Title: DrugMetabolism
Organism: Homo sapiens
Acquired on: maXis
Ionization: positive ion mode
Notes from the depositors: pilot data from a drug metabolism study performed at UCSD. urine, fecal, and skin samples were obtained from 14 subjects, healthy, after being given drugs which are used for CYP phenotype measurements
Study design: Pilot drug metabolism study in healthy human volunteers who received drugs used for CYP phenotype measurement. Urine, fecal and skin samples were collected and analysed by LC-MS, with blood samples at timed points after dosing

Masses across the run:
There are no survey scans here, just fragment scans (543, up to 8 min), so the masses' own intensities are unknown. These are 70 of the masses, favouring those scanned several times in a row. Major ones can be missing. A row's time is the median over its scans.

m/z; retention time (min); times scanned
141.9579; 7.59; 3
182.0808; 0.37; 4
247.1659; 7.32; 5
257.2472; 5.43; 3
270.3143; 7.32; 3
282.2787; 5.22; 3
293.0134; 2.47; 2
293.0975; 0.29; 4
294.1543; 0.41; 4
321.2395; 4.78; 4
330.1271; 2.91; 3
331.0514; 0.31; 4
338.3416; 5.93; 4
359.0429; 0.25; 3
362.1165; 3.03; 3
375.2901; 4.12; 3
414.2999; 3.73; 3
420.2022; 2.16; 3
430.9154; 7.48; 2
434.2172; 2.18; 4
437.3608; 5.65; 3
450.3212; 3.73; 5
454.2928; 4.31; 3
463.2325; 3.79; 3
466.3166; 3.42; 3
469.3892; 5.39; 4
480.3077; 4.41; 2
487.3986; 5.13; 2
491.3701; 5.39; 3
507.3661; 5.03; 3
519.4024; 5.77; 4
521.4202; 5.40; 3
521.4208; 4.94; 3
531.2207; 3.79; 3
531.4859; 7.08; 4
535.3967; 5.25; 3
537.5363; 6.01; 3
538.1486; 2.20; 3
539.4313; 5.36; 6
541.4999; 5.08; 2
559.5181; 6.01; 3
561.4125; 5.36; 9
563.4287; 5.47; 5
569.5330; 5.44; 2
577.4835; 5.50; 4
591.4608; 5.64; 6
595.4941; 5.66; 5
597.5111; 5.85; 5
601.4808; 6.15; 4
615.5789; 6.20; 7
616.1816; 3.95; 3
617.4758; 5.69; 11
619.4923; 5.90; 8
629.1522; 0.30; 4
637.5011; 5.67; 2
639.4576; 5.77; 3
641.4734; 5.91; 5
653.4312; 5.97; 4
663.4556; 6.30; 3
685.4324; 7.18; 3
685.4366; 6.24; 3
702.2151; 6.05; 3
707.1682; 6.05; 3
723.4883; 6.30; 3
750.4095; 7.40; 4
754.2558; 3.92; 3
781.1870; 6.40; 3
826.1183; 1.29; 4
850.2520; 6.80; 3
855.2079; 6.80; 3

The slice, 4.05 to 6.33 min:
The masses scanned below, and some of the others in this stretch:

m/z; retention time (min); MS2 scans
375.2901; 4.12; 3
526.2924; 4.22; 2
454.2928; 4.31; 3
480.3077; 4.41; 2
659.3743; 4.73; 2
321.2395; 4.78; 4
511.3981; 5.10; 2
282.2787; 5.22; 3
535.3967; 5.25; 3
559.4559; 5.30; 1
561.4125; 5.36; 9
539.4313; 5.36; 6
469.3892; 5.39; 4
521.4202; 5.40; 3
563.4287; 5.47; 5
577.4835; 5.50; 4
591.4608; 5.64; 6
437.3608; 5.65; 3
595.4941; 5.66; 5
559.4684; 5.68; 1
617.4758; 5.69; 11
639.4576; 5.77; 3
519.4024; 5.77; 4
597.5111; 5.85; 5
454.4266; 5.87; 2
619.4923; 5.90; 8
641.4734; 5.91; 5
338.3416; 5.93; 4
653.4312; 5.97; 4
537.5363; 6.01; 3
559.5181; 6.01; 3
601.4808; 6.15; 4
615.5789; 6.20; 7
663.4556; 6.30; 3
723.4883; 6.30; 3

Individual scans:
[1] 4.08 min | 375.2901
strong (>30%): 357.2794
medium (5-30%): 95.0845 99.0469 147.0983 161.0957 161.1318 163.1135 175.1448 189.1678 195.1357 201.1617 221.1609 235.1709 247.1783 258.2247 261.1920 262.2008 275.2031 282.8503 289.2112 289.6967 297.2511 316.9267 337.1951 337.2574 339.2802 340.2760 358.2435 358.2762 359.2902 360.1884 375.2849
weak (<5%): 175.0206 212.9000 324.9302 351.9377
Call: Composition C24H39O3+; not identified further. (p = 0.98).
Annotated peaks:
  95.0845 C7H11+
  161.0957 C11H13O+
  161.1318 C12H17+
  195.1357 C12H19O2+ (C12H20O lost)
  201.1617 C15H21+ (C9H18O3 lost)
  235.1709 C15H23O2+ (C9H16O lost)
  357.2794 C24H37O2+ (H2O lost)
  375.2849 precursor

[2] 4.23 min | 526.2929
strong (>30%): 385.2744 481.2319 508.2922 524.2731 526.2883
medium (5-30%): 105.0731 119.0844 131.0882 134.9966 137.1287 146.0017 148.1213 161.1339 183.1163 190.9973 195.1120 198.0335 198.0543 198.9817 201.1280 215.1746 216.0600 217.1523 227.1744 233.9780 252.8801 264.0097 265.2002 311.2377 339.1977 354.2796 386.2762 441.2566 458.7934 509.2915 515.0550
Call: [M+H]+ of LPE 22:6, C27H44NO7P (rule-based lipid annotation).
Annotated peaks:
  119.0844 C9H11+
  183.1163 C14H15+
  195.1120 C8H20O3P+
  198.0543 C12H8NO2+
  201.1280 C14H17O+
  233.9780 C6H5NO7P+
  311.2377 C22H31O+
  354.2796 C24H36NO+ (C3H9O6P lost)
  385.2744 C25H37O3+ (C2H8NO4P lost)
  481.2319 C25H38O7P+ (C2H7N lost)
  526.2883 precursor

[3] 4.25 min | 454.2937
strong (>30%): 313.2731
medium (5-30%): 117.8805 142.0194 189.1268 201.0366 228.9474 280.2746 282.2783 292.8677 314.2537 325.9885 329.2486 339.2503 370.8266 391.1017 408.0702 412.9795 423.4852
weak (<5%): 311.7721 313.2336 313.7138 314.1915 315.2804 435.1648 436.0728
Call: LPE 16:0, C21H44NO7P, [M+H]+; lysophosphatidylethanolamine by its class-specific fragments. Branching and the place of the chain on the backbone are not determined.
Annotated peaks:
  189.1268 C13H17O+
  282.2783 C18H36NO+ (C3H9O6P lost)
  313.2336 C18H33O4+
  313.2731 C19H37O3+ (C2H8NO4P lost)
  339.2503 C20H35O4+

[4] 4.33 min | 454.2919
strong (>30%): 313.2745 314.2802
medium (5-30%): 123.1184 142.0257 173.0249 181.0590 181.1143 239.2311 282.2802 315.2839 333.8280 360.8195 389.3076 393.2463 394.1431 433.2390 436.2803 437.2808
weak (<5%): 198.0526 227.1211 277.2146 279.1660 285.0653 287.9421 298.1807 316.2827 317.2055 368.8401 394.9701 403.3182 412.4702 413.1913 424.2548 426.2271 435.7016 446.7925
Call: [M+H]+ of LPE 16:0, C21H44NO7P (rule-based lipid annotation).
Annotated peaks:
  142.0257 C2H9NO4P+
  282.2802 C18H36NO+ (C3H9O6P lost)
  313.2745 C19H37O3+ (C2H8NO4P lost)
  436.2803 C21H43NO6P+ (H2O lost)

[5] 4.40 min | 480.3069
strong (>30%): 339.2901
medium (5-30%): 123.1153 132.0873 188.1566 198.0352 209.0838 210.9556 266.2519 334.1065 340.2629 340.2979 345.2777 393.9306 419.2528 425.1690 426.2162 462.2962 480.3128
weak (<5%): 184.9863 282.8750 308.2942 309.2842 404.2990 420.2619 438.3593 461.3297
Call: Level 3: LPE 18:1 | C23H46NO7P | [M+H]+. Double-bond position and branching are not determined.
Annotated peaks:
  123.1153 C9H15+
  308.2942 C20H38NO+ (C3H9O6P lost)
  339.2901 C21H39O3+ (C2H8NO4P lost)
  340.2629 C16H39NO4P+ (C7H8O3 lost)
  419.2528 C21H40O6P+ (C2H7NO lost)
  462.2962 C23H45NO6P+ (H2O lost)

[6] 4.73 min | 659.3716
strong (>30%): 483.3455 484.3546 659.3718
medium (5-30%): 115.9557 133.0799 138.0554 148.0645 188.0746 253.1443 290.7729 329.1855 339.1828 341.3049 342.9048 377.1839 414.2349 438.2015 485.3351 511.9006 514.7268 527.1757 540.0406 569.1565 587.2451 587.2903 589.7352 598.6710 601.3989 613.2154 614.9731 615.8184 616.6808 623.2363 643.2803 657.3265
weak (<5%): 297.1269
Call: Ion formula probably C35H56NaO10+. A better scan would help confirm this. (p = 0.77).
Annotated peaks:
  253.1443 C14H21O4+
  341.3049 C21H41O3+
  659.3718 precursor

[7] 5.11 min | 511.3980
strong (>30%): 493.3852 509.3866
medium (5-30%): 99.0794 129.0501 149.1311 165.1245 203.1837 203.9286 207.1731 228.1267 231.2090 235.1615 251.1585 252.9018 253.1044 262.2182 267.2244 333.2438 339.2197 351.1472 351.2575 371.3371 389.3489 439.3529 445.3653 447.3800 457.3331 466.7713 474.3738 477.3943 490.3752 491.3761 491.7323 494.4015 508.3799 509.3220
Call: Mass differences fit H2O to 493.3852. Formula: undetermined. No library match.

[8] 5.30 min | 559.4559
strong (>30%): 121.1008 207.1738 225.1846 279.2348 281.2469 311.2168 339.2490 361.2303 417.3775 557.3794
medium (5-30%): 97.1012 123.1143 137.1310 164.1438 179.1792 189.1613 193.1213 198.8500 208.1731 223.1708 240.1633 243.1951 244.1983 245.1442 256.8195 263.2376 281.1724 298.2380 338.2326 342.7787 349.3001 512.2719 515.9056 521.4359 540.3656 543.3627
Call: Small ions: 164.1438 C11H18N+, 97.1012 C7H13+. Formula: undetermined. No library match.

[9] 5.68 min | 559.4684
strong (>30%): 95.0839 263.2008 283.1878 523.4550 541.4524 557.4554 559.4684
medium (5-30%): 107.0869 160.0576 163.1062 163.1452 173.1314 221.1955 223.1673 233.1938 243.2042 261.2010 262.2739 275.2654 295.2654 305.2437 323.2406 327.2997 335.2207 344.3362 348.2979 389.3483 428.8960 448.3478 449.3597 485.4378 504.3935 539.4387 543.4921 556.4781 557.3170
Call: Ion formula probably C36H63O4+. A better scan would help confirm this.

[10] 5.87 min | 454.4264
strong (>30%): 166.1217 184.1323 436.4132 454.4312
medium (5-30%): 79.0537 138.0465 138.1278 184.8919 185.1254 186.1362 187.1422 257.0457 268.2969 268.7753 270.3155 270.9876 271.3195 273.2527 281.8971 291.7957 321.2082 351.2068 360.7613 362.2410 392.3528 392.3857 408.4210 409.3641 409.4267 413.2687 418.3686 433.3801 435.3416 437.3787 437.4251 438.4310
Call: Ion formula probably C28H56NO3+. (p = 0.80).
Annotated peaks:
  79.0537 C6H7+
  138.1278 C9H16N+
  166.1217 C10H16NO+
  184.1323 C10H18NO2+
  268.2969 C18H38N+ (C10H18O3 lost)
  270.3155 C18H40N+ (C10H16O3 lost)
  392.3528 C25H46NO2+
  392.3857 C26H50NO+ (C2H6O2 lost)
  408.4210 C27H54NO+ (CH2O2 lost)
  409.3641 C26H49O3+ (C2H7N lost)
  436.4132 C28H54NO2+ (H2O lost)

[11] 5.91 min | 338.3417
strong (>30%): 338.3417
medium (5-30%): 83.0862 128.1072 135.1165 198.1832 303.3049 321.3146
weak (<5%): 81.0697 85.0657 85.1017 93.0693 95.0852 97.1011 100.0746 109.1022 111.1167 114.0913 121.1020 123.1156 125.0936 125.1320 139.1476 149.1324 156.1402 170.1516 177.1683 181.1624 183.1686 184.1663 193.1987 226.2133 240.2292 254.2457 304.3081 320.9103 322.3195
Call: Ion C22H44NO+, likely [M+H]+ of C22H43NO; structure open. (p = 0.95).
Annotated peaks:
  81.0697 C6H9+
  83.0862 C6H11+
  85.0657 C5H9O+
  85.1017 C6H13+
  93.0693 C7H9+
  95.0852 C7H11+
  97.1011 C7H13+
  100.0746 C5H10NO+
  109.1022 C8H13+
  111.1167 C8H15+
  114.0913 C6H12NO+
  121.1020 C9H13+
  123.1156 C9H15+
  125.1320 C9H17+
  128.1072 C7H14NO+
  135.1165 C10H15+
  139.1476 C10H19+ (C12H25NO lost)
  149.1324 C11H17+
  170.1516 C10H20NO+ (C12H24 lost)
  198.1832 C12H24NO+ (C10H20 lost)
  240.2292 C15H30NO+ (C7H14 lost)
  254.2457 C16H32NO+ (C6H12 lost)
  303.3049 C22H39+ (H2O + NH3 lost)
  321.3146 C22H41O+ (NH3 lost)
  338.3417 precursor

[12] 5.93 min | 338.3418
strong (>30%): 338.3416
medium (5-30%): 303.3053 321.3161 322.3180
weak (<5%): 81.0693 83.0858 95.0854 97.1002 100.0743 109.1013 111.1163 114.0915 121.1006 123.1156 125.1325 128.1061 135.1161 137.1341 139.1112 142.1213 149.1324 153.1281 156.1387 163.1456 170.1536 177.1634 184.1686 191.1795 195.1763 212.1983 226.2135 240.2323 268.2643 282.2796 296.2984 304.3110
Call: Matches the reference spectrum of FA 22:1 amide: C22H43NO, ion [M+H]+.
Annotated peaks:
  81.0693 C6H9+
  83.0858 C6H11+
  95.0854 C7H11+
  97.1002 C7H13+
  100.0743 C5H10NO+
  109.1013 C8H13+
  111.1163 C8H15+
  114.0915 C6H12NO+
  121.1006 C9H13+
  123.1156 C9H15+
  125.1325 C9H17+
  128.1061 C7H14NO+
  135.1161 C10H15+
  139.1112 C9H15O+ (C13H29N lost)
  142.1213 C8H16NO+ (C14H28 lost)
  149.1324 C11H17+
  153.1281 C10H17O+ (C12H27N lost)
  156.1387 C9H18NO+ (C13H26 lost)
  170.1536 C10H20NO+ (C12H24 lost)
  177.1634 C13H21+
  184.1686 C11H22NO+ (C11H22 lost)
  212.1983 C13H26NO+ (C9H18 lost)
  226.2135 C14H28NO+ (C8H16 lost)
  240.2323 C15H30NO+ (C7H14 lost)
  268.2643 C17H34NO+ (C5H10 lost)
  282.2796 C18H36NO+ (C4H8 lost)
  303.3053 C22H39+ (H2O + NH3 lost)
  321.3161 C22H41O+ (NH3 lost)
  338.3416 precursor

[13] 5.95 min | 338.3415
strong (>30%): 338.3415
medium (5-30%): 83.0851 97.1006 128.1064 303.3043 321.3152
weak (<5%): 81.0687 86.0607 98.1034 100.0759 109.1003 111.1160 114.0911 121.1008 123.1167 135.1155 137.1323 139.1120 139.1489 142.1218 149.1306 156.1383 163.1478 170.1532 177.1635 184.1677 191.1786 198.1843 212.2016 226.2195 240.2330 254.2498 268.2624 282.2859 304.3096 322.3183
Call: C22H43NO, seen as [M+H]+: FA 22:1 amide. Double-bond position and branching are not determined.
Annotated peaks:
  81.0687 C6H9+
  83.0851 C6H11+
  86.0607 C4H8NO+
  97.1006 C7H13+
  100.0759 C5H10NO+
  109.1003 C8H13+
  111.1160 C8H15+
  114.0911 C6H12NO+
  121.1008 C9H13+
  123.1167 C9H15+
  128.1064 C7H14NO+
  135.1155 C10H15+
  137.1323 C10H17+
  139.1120 C9H15O+ (C13H29N lost)
  139.1489 C10H19+ (C12H25NO lost)
  142.1218 C8H16NO+ (C14H28 lost)
  149.1306 C11H17+
  156.1383 C9H18NO+ (C13H26 lost)
  163.1478 C12H19+
  170.1532 C10H20NO+ (C12H24 lost)
  177.1635 C13H21+
  184.1677 C11H22NO+ (C11H22 lost)
  198.1843 C12H24NO+ (C10H20 lost)
  212.2016 C13H26NO+ (C9H18 lost)
  240.2330 C15H30NO+ (C7H14 lost)
  254.2498 C16H32NO+ (C6H12 lost)
  268.2624 C17H34NO+ (C5H10 lost)
  303.3043 C22H39+ (H2O + NH3 lost)
  321.3152 C22H41O+ (NH3 lost)
  338.3415 precursor

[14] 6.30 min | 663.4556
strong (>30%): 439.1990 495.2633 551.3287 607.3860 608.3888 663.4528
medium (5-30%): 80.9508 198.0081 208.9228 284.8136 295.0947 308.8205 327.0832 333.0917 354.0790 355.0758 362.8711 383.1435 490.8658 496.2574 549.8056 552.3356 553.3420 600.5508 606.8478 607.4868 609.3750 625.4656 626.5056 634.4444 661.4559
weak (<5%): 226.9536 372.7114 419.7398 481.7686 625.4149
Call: Formula C42H63O4P, ion [M+H]+. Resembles Tris(2,4-di-tert-butylphenyl)phosphate (CC(C)(C)c1ccc(OP(=O)(Oc2ccc(C(C)(C)C)cc2C(C)(C)C)Oc2ccc(C(C)(C)C)cc2C(C)(C)C)c(C(C)(C)C)c1) but not peak for peak; possibly an isomer.
Annotated peaks:
  383.1435 C22H24O4P+
  439.1990 C26H32O4P+
  495.2633 C30H40O4P+ (C12H24 lost)
  551.3287 C34H48O4P+ (C8H16 lost)
  663.4528 precursor

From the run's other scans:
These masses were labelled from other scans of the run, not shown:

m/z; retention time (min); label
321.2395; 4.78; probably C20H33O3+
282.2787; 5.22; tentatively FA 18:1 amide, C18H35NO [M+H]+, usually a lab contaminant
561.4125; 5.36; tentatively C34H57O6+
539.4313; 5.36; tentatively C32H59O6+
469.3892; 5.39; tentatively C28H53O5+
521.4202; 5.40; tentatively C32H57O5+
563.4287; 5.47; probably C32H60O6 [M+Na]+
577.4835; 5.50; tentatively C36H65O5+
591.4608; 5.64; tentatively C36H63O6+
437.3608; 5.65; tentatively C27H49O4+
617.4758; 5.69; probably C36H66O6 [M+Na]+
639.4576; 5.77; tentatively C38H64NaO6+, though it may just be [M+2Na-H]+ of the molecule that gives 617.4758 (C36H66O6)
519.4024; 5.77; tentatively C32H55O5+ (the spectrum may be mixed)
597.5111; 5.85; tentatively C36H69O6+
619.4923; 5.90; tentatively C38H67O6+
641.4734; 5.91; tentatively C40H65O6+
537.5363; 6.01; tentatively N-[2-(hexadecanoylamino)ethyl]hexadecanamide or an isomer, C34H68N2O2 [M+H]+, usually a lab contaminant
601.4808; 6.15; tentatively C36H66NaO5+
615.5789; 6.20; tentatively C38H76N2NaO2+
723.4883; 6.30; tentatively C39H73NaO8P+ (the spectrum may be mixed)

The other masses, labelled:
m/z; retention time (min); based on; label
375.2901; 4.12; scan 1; C24H39O3+
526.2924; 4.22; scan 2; LPE 22:6, C27H44NO7P [M+H]+
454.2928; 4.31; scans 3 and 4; LPE 16:0, C21H44NO7P [M+H]+
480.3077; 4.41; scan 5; LPE 18:1, C23H46NO7P [M+H]+
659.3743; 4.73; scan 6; tentatively C35H56NaO10+
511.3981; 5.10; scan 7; unknown
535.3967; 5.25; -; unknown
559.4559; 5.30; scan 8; unknown
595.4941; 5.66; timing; probably [M+H]+ of the molecule that gives 617.4758 (C36H66O6)
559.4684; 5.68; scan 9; tentatively C36H63O4+
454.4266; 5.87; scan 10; tentatively C28H56NO3+
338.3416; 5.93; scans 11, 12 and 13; putatively FA 22:1 amide, C22H43NO [M+H]+, usually a lab contaminant
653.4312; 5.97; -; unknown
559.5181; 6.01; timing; probably [M+Na]+ of the molecule that gives 537.5363 (tentatively N-[2-(hexadecanoylamino)ethyl]hexadecanamide or an isomer), usually a lab contaminant
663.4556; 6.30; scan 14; tentatively Tris(2,4-di-tert-butylphenyl)phosphate or an isomer, C42H63O4P [M+H]+, usually a lab contaminant

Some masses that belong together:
- At 5.69 min, 2 masses probably come from one molecule, C36H66O6: 617.4758 [M+Na]+ and 595.4941 [M+H]+.
- At 6.01 min, 2 masses probably come from one molecule, tentatively N-[2-(hexadecanoylamino)ethyl]hexadecanamide or an isomer (C34H68N2O2), usually a lab contaminant: 537.5363 [M+H]+ and 559.5181 [M+Na]+.